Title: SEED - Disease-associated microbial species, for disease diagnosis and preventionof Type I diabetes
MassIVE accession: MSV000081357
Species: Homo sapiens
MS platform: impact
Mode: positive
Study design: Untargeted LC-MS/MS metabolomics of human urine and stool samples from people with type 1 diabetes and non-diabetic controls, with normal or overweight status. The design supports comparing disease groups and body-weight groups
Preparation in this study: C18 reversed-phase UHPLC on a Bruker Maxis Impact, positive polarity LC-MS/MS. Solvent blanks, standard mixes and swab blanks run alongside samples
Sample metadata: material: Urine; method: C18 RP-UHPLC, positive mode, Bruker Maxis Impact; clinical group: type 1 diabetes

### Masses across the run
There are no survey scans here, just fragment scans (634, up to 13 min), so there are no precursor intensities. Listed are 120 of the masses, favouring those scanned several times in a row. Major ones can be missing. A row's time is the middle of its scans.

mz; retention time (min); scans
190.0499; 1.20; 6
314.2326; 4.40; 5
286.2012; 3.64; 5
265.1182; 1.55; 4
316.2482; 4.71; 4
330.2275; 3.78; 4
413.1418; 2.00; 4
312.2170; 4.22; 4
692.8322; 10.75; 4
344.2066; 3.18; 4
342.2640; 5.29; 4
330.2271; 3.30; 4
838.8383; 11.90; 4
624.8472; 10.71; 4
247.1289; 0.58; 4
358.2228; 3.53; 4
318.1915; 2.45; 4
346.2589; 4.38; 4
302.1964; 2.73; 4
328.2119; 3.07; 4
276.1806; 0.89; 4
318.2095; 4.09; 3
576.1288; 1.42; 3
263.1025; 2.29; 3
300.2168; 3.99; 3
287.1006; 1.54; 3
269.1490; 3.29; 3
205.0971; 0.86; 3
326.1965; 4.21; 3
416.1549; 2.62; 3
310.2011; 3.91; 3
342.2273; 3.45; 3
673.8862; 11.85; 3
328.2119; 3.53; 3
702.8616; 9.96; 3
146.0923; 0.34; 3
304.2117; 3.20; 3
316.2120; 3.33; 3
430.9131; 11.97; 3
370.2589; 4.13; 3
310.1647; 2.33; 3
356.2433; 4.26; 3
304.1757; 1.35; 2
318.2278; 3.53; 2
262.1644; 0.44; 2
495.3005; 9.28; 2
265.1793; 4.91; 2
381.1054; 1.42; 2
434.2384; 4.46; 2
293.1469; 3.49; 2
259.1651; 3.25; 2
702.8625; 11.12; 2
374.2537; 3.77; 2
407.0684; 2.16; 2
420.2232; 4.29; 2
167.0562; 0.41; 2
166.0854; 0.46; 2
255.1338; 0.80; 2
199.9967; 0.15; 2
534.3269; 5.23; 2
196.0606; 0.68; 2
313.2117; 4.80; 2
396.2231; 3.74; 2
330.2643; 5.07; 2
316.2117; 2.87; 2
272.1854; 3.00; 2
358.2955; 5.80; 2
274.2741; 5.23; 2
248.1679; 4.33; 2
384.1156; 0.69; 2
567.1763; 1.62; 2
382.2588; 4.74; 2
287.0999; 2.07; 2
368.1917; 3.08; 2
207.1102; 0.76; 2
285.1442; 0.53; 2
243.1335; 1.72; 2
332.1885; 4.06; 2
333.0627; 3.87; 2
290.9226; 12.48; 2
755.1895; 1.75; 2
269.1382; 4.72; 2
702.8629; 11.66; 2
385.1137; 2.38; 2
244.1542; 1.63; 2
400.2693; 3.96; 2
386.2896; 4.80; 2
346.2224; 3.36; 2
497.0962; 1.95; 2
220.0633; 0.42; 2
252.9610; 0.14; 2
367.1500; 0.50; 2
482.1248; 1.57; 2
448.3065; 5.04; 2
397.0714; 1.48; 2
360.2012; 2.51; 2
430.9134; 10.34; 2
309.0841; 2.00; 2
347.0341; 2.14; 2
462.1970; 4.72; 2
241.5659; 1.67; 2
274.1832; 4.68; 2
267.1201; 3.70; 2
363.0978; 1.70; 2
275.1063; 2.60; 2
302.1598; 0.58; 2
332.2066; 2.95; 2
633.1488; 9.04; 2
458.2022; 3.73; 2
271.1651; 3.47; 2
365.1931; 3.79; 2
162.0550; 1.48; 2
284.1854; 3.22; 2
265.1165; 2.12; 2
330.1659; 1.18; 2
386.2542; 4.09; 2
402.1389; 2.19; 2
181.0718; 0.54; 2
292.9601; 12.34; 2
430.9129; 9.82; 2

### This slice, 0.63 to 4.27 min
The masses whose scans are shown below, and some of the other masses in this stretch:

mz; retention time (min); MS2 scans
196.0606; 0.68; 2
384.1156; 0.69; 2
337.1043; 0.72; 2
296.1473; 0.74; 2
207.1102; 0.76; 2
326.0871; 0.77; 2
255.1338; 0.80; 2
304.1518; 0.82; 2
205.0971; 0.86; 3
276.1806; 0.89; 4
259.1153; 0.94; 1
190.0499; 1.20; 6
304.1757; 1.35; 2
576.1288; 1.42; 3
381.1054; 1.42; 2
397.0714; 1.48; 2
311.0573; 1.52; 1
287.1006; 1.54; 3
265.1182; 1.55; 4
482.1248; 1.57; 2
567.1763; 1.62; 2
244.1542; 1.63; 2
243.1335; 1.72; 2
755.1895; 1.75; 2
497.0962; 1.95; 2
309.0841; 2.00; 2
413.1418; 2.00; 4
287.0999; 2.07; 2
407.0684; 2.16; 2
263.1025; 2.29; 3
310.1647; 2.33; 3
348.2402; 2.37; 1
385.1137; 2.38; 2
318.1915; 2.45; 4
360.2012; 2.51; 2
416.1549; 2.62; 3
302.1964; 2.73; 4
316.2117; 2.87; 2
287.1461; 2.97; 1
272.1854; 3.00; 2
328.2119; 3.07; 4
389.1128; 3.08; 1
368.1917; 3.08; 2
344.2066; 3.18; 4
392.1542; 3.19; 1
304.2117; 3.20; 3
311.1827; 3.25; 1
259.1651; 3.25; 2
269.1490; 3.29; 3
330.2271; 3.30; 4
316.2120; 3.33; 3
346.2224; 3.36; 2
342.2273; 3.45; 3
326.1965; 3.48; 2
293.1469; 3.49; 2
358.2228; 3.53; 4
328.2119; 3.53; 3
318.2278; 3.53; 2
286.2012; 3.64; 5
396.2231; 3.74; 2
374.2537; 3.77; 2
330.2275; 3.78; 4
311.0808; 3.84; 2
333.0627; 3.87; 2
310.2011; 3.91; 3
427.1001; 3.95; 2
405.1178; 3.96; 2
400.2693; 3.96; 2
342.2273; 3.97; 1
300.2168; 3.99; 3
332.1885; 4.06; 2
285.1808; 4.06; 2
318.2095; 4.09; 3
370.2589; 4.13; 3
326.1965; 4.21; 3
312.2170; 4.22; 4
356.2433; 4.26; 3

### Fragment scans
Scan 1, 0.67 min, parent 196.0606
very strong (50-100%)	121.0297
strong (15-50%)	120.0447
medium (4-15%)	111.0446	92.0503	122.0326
The ion is C9H10NO4+. This scan alone may not settle the call.

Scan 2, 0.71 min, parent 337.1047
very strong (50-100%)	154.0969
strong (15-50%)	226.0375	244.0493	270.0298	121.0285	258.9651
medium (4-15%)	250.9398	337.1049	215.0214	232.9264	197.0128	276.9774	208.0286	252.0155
Best ion formula, uncertain: C18H18NaO5+. This ion alone may not settle the call.

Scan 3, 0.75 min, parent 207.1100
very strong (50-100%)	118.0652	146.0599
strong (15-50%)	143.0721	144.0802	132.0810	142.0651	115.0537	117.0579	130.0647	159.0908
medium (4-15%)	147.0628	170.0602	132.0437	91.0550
The ion is C9H16N2NaO2+. This ion alone may not settle the call. Some main peaks are unassigned, so the spectrum may be mixed.

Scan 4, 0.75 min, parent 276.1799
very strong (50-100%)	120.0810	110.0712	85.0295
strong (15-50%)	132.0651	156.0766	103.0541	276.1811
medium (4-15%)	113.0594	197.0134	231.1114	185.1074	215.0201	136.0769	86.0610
A weak lead: CAR 6:0;O, C13H25NO5, [M+H]+. This scan alone may not settle the call. Estimated probability 0.61.
Assigned peaks: 85.0295: C4H5O2+ (C9H21NO3 lost); 86.0610: C4H8NO+ (C9H18O4 lost); 103.0541: C8H7+; 113.0594: C6H9O2+ (C7H17NO3 lost); 120.0810: C8H10N+; 132.0651: C5H10NO3+ (C8H16O2 lost); 136.0769: C8H10NO+; 276.1811: C13H26NO5+ precursor

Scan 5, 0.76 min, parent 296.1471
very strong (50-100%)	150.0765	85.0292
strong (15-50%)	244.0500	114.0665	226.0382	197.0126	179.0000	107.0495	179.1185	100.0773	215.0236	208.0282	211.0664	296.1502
Ion C15H22NO5+, likely [M+H]+ of C15H21NO5; structure open. Some main peaks are unassigned, so the spectrum may be mixed.

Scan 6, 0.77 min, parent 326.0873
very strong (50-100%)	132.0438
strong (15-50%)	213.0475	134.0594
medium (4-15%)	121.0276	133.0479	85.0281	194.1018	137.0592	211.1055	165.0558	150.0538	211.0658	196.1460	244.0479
Ion C14H16NO8+, likely [M+H]+ of C14H15NO8; structure open. This scan alone may not settle the call. Estimated probability 0.84.
Ranked candidates for C14H15NO8 [M+H]+: O=C1Nc2ccccc2C1OC1OC(C(=O)O)C(O)C(O)C1O (in silico): 11%; Dihyroxy-1H-indole glucuronide I, O=C(O)C1OC(Oc2cc3[nH]ccc3cc2O)C(O)C(O)C1O: 6%; N#CC(OC(=O)C1OC(O)C(O)C(O)C1O)c1ccc(O)cc1: 4%; other: 79%
Assigned peaks: 85.0281: C4H5O2+; 132.0438: C8H6NO+ (C6H10O7 lost); 134.0594: C8H8NO+ (C6H8O7 lost); 137.0592: C8H9O2+ (C6H7NO6 lost); 165.0558: C9H9O3+ (C5H7NO5 lost)

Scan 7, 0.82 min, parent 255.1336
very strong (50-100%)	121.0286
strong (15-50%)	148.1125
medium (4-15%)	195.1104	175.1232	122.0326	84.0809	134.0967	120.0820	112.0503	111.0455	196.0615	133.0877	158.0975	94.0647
Best ion formula, uncertain: C12H19N2O4+. Estimated probability 0.78.
Assigned peaks: 84.0809: C5H10N+ (C7H9NO4 lost); 94.0647: C6H8N+ (C6H11NO4 lost); 121.0286: C7H5O2+ (C5H14N2O2 lost); 134.0967: C9H12N+ (C3H7NO4 lost); 148.1125: C10H14N+ (C2H5NO4 lost); 158.0975: C11H12N+; 175.1232: C11H15N2+ (CH4O4 lost); 196.0615: C9H10NO4+ (C3H9N lost)

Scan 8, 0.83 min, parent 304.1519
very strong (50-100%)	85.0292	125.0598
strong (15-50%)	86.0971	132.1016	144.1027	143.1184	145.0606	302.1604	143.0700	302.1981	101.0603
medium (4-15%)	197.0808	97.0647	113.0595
Ion C12H22N3O6+, likely [M+H]+ of C12H21N3O6; structure open. Estimated probability 0.73.
Assigned peaks: 85.0292: C4H5O2+; 86.0971: C5H12N+; 97.0647: C6H9O+; 101.0603: C5H9O2+; 113.0595: C6H9O2+ (C6H13N3O4 lost); 125.0598: C7H9O2+ (C5H13N3O4 lost); 132.1016: C6H14NO2+ (C6H8N2O4 lost); 143.0700: C7H11O3+ (C5H11N3O3 lost); 143.1184: C7H15N2O+ (C5H7NO5 lost); 144.1027: C7H14NO2+ (C5H8N2O4 lost); 145.0606: C5H9N2O3+ (C7H13NO3 lost); 197.0808: C10H13O4+ (C2H9N3O2 lost)

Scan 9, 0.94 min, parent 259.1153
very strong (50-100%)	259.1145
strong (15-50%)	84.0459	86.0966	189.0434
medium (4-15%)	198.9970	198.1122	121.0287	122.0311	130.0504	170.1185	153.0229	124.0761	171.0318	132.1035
By mass alone: 124.0761 C7H10NO+, 86.0966 C5H12N+. Possible markers: 86.0966 (leucine or isoleucine immonium). Formula: undetermined. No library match.

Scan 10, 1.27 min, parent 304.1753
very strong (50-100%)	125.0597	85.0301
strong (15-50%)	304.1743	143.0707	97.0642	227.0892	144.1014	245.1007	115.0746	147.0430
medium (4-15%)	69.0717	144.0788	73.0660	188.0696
A weak lead: CAR 7:1;O2, C14H25NO6, [M+H]+. This scan alone may not settle the call. Estimated probability 0.61.
Assigned peaks: 97.0642: C6H9O+; 115.0746: C6H11O2+ (C8H15NO4 lost); 125.0597: C7H9O2+ (C7H17NO4 lost); 143.0707: C7H11O3+ (C7H15NO3 lost); 144.1014: C7H14NO2+ (C7H12O4 lost); 304.1743: C14H26NO6+ precursor

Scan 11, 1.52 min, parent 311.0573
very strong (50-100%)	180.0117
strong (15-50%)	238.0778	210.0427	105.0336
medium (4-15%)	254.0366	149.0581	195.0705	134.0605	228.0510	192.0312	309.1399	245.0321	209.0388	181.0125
Formula: undetermined. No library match.

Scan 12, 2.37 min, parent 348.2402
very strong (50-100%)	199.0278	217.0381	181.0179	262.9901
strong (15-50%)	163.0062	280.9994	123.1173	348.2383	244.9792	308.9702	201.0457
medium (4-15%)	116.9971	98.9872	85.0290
By mass alone: 123.1173 C9H15+, 85.0290 C4H5O2+. Formula: undetermined. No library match.

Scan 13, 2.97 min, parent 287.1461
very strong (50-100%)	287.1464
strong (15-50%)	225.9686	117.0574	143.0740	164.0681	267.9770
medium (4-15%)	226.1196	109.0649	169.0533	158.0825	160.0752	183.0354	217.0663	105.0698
By mass alone: 109.0649 C7H9O+, 105.0698 C8H9+. Formula: undetermined. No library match.

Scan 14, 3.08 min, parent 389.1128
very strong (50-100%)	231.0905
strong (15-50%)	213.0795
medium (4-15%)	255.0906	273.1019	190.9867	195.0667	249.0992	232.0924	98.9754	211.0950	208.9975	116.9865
Candidate ion formulas, none certain: C14H21N4O7S+ 0.11. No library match.

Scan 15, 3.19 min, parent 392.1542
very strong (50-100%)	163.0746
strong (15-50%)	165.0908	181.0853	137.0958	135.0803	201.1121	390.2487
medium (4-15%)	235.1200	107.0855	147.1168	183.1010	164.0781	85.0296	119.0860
Ion C16H26NO10+, likely [M+NH4]+ of C16H22O10; structure open. Estimated probability 0.96.
Assigned peaks: 107.0855: C8H11+; 119.0860: C9H11+; 135.0803: C9H11O+; 137.0958: C9H13O+; 147.1168: C11H15+; 165.0908: C10H13O2+; 183.1010: C10H15O3+; 201.1121: C10H17O4+ (C6H9NO6 lost); 235.1200: C13H17NO3+•

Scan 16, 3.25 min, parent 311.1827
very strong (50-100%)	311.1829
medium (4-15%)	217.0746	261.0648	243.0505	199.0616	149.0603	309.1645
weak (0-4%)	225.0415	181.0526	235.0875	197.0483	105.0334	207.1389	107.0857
By mass alone: 107.0857 C8H11+. Formula: undetermined. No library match.

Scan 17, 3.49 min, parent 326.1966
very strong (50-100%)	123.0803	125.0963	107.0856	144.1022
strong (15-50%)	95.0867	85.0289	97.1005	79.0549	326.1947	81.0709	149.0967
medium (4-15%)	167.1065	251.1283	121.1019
Best ion formula, uncertain: C17H28NO5+. The call may need more than this one scan. Estimated probability 0.56.
Assigned peaks: 79.0549: C6H7+; 81.0709: C6H9+; 85.0289: C4H5O2+; 95.0867: C7H11+; 97.1005: C7H13+; 107.0856: C8H11+; 121.1019: C9H13+; 123.0803: C8H11O+; 125.0963: C8H13O+; 144.1022: C7H14NO2+ (C10H14O3 lost); 149.0967: C10H13O+ (C7H15NO4 lost); 167.1065: C10H15O2+ (C7H13NO3 lost); 251.1283: C14H19O4+ (C3H9NO lost); 326.1947: C17H28NO5+ precursor

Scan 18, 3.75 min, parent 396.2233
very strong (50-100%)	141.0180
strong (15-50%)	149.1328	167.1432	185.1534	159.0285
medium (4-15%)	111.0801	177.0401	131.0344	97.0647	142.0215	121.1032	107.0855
Ion C17H34NO9+, likely [M+NH4]+ of C17H30O9; structure open. Estimated probability 0.99.
Assigned peaks: 97.0647: C6H9O+; 107.0855: C8H11+; 111.0801: C7H11O+; 131.0344: C5H7O4+; 141.0180: C6H5O4+; 149.1328: C11H17+; 159.0285: C6H7O5+; 167.1432: C11H19O+; 177.0401: C6H9O6+; 185.1534: C11H21O2+

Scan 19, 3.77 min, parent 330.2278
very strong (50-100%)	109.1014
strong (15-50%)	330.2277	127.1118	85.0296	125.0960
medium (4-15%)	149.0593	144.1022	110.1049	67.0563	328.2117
The ion is C17H32NO5+. Estimated probability 0.91.
Assigned peaks: 109.1014: C8H13+; 125.0960: C8H13O+; 127.1118: C8H15O+; 144.1022: C7H14NO2+ (C10H18O3 lost); 149.0593: C9H9O2+; 330.2277: C17H32NO5+ precursor

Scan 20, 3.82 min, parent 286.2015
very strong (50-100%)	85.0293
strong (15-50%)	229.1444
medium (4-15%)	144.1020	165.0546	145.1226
The ion is C15H28NO4+. Estimated probability 1.00. Class: Fatty Acyls.
Assigned peaks: 85.0293: C4H5O2+; 144.1020: C7H14NO2+ (C8H14O2 lost); 145.1226: C8H17O2+ (C7H11NO2 lost); 229.1444: C12H21O4+ (C3H7N lost)

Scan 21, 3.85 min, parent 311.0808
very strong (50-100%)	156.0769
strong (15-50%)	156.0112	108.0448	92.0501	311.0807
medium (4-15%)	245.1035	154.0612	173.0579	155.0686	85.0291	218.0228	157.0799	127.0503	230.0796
The ion is C12H15N4O4S+. Estimated probability 1.00. Class: Benzene and substituted derivatives.
Assigned peaks: 85.0291: C4H5O2+; 92.0501: C6H6N+; 108.0448: C6H6NO+; 127.0503: C5H7N2O2+ (C7H8N2O2S lost); 154.0612: C6H8N3O2+ (C6H7NO2S lost); 156.0112: C6H6NO2S+ (C6H9N3O2 lost); 156.0769: C6H10N3O2+ (C6H5NO2S lost); 218.0228: C6H8N3O4S+ (C6H7N lost); 245.1035: C12H13N4O2+ (H2O2S lost); 311.0807: C12H15N4O4S+ precursor

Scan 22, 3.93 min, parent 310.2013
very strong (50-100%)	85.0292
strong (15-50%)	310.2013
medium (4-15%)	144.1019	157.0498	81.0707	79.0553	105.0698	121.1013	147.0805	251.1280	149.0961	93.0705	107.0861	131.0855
Level 3: CAR 10:3 | C17H27NO4 | [M+H]+. Double-bond position and branching are not determined.
Assigned peaks: 79.0553: C6H7+; 81.0707: C6H9+; 85.0292: C4H5O2+; 93.0705: C7H9+; 105.0698: C8H9+; 107.0861: C8H11+; 121.1013: C9H13+ (C8H15NO4 lost); 131.0855: C10H11+ (C7H17NO4 lost); 144.1019: C7H14NO2+ (C10H14O2 lost); 147.0805: C10H11O+ (C7H17NO3 lost); 149.0961: C10H13O+ (C7H15NO3 lost); 157.0498: C7H9O4+ (C10H19N lost); 251.1280: C14H19O4+ (C3H9N lost); 310.2013: C17H28NO4+ precursor

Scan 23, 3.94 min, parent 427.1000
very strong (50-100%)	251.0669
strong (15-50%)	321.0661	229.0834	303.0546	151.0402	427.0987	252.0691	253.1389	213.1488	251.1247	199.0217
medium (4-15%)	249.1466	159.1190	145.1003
The ion is C20H20NaO9+. This ion alone may not settle the call.

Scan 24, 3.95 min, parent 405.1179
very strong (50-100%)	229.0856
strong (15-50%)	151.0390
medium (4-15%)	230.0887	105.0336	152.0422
Ion C20H21O9+, likely [M+H]+ of C20H20O9; structure open. Estimated probability 0.99.
Ranked candidates for C20H20O9 [M+H]+: COc1ccc(C(=O)c2ccccc2)c(OC2OC(C(=O)O)C(O)C(O)C2O)c1 (in silico): 20%; other: 80%
Assigned peaks: 105.0336: C7H5O+; 151.0390: C8H7O3+; 229.0856: C14H13O3+ (C6H8O6 lost)

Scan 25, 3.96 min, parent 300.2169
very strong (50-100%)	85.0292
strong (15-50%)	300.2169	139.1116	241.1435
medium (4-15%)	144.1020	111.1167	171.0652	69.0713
Lipid: CAR 9:1 (C16H29NO4, [M+H]+). The chain is known only by its carbons and double bonds.
Assigned peaks: 85.0292: C4H5O2+; 111.1167: C8H15+ (C8H15NO4 lost); 139.1116: C9H15O+ (C7H15NO3 lost); 144.1020: C7H14NO2+ (C9H16O2 lost); 171.0652: C8H11O4+ (C8H19N lost); 241.1435: C13H21O4+ (C3H9N lost); 300.2169: C16H30NO4+ precursor

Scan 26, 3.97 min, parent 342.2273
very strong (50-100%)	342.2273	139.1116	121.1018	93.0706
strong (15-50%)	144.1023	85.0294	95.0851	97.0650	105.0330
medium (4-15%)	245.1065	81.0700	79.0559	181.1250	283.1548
Best ion formula, uncertain: C18H32NO5+. This ion alone may not settle the call. Estimated probability 0.64.
Assigned peaks: 81.0700: C6H9+; 85.0294: C4H5O2+; 93.0706: C7H9+; 95.0851: C7H11+; 97.0650: C6H9O+; 105.0330: C7H5O+; 121.1018: C9H13+; 139.1116: C9H15O+; 144.1023: C7H14NO2+ (C11H18O3 lost); 283.1548: C15H23O5+ (C3H9N lost); 342.2273: C18H32NO5+ precursor

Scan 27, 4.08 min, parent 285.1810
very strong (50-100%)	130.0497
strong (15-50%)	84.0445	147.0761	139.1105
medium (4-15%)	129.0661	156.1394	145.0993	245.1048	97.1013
The ion is C14H25N2O4+. Estimated probability 1.00. Class: Carboxylic acids and derivatives.
Assigned peaks: 84.0445: C4H6NO+; 97.1013: C7H13+ (C7H12N2O4 lost); 129.0661: C5H9N2O2+ (C9H16O2 lost); 130.0497: C5H8NO3+ (C9H17NO lost); 147.0761: C5H11N2O3+ (C9H14O lost); 156.1394: C9H18NO+ (C5H7NO3 lost)

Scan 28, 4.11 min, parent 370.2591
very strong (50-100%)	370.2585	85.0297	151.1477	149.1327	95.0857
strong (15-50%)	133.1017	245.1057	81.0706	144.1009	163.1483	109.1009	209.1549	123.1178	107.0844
CAR 13:2;O, C20H35NO5, [M+H]+; acylcarnitine by its class-specific fragments. Only the carbons, unsaturation and extra oxygens of the chain are known.
Assigned peaks: 81.0706: C6H9+; 95.0857: C7H11+; 109.1009: C8H13+; 123.1178: C9H15+; 133.1017: C10H13+; 149.1327: C11H17+; 151.1477: C11H19+; 163.1483: C12H19+; 209.1549: C13H21O2+ (C7H15NO3 lost); 370.2585: C20H36NO5+ precursor

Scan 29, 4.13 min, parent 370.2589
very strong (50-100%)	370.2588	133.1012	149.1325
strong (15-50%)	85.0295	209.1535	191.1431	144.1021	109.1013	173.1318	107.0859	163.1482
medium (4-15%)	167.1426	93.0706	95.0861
CAR 13:2;O, C20H35NO5, [M+H]+; acylcarnitine by its class-specific fragments. Only the carbons, unsaturation and extra oxygens of the chain are known.
Assigned peaks: 85.0295: C4H5O2+; 93.0706: C7H9+; 95.0861: C7H11+; 107.0859: C8H11+; 109.1013: C8H13+; 133.1012: C10H13+; 144.1021: C7H14NO2+; 149.1325: C11H17+; 163.1482: C12H19+; 167.1426: C11H19O+; 191.1431: C13H19O+ (C7H17NO4 lost); 209.1535: C13H21O2+ (C7H15NO3 lost); 370.2588: C20H36NO5+ precursor

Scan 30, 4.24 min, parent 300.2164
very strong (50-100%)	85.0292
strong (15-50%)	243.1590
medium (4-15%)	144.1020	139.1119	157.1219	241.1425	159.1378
Fragments are those of a acylcarnitine. Mass fits CAR 9:1, C16H29NO4, as [M+H]+. The chain is known only by its carbons and double bonds.
Assigned peaks: 85.0292: C4H5O2+; 139.1119: C9H15O+ (C7H15NO3 lost); 144.1020: C7H14NO2+ (C9H16O2 lost); 157.1219: C9H17O2+ (C7H13NO2 lost); 159.1378: C9H19O2+ (C7H11NO2 lost); 243.1590: C13H23O4+ (C3H7N lost)

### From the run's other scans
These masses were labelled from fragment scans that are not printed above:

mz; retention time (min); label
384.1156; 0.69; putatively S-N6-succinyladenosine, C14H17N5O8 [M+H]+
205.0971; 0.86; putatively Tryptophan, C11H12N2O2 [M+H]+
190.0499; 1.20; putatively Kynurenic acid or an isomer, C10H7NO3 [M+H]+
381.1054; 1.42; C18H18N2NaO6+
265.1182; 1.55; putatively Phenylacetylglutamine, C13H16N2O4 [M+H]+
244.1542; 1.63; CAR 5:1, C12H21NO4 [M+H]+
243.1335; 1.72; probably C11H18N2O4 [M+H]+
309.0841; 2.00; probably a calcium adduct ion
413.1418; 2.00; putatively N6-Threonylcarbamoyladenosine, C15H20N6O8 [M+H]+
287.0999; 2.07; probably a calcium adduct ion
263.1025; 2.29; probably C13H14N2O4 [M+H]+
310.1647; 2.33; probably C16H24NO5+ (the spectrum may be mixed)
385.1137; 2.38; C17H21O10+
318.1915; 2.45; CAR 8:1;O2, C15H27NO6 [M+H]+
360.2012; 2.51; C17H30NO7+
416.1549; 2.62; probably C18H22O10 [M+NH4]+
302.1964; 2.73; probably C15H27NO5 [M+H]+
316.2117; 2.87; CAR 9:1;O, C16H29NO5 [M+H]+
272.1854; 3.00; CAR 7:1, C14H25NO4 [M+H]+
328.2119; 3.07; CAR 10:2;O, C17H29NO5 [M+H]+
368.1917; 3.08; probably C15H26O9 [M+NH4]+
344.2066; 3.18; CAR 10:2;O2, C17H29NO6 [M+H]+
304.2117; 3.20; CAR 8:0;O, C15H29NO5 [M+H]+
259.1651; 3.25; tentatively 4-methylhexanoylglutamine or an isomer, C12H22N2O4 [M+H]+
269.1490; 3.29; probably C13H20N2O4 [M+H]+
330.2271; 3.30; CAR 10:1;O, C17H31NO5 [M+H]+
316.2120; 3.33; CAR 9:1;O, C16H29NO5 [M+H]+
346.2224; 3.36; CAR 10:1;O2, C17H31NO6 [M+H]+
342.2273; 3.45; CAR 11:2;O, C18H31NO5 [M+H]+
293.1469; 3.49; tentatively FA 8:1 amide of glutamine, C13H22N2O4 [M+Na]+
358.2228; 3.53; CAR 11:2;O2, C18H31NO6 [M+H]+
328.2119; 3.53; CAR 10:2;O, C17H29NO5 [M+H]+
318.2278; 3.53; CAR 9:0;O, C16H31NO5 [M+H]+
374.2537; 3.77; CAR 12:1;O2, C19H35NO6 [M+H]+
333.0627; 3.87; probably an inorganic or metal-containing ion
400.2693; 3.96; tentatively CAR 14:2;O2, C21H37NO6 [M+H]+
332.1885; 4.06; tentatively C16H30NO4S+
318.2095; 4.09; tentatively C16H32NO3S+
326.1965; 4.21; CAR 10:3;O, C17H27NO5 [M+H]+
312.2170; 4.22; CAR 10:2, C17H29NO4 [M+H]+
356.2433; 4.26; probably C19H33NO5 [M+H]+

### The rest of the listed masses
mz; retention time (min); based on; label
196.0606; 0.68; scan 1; probably C9H10NO4+
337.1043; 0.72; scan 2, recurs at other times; tentatively C18H18NaO5+ (perhaps background, or a peak's tail)
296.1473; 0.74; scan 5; probably C15H21NO5 [M+H]+ (the spectrum may be mixed)
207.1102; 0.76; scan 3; probably C9H16N2NaO2+ (the spectrum may be mixed)
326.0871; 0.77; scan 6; probably C14H15NO8 [M+H]+
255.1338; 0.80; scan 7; tentatively C12H19N2O4+
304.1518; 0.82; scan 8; probably C12H21N3O6 [M+H]+
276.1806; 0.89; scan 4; tentatively CAR 6:0;O, C13H25NO5 [M+H]+
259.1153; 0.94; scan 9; not assigned
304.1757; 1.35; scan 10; tentatively CAR 7:1;O2, C14H25NO6 [M+H]+
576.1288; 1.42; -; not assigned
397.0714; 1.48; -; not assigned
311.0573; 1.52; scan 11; not assigned
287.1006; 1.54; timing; probably [M+Na]+ of the molecule that gives 265.1182 (putatively Phenylacetylglutamine)
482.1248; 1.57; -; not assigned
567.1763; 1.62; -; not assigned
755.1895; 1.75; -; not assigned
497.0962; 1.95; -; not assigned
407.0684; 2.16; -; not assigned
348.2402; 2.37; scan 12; not assigned
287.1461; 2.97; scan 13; not assigned
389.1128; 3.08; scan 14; not assigned
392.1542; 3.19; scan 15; probably C16H22O10 [M+NH4]+
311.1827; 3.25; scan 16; not assigned
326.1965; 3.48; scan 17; tentatively C17H28NO5+
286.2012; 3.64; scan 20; C15H28NO4+
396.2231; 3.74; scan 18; probably C17H30O9 [M+NH4]+
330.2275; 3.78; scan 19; C17H32NO5+
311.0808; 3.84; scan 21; C12H15N4O4S+
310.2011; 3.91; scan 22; CAR 10:3, C17H27NO4 [M+H]+
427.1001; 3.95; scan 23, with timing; probably [M+Na]+ of the molecule that gives 405.1178 (C20H20O9)
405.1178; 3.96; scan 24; probably C20H20O9 [M+H]+
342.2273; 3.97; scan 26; tentatively C18H32NO5+
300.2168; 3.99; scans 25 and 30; CAR 9:1, C16H29NO4 [M+H]+
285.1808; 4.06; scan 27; C14H25N2O4+
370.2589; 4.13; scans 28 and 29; CAR 13:2;O, C20H35NO5 [M+H]+

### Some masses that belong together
- At 1.55 min, 2 masses probably come from one molecule, putatively Phenylacetylglutamine (C13H16N2O4): 265.1182 [M+H]+ and 287.1006 [M+Na]+.
- At 3.96 min, 2 masses probably come from one molecule, C20H20O9: 405.1178 [M+H]+ and 427.1001 [M+Na]+.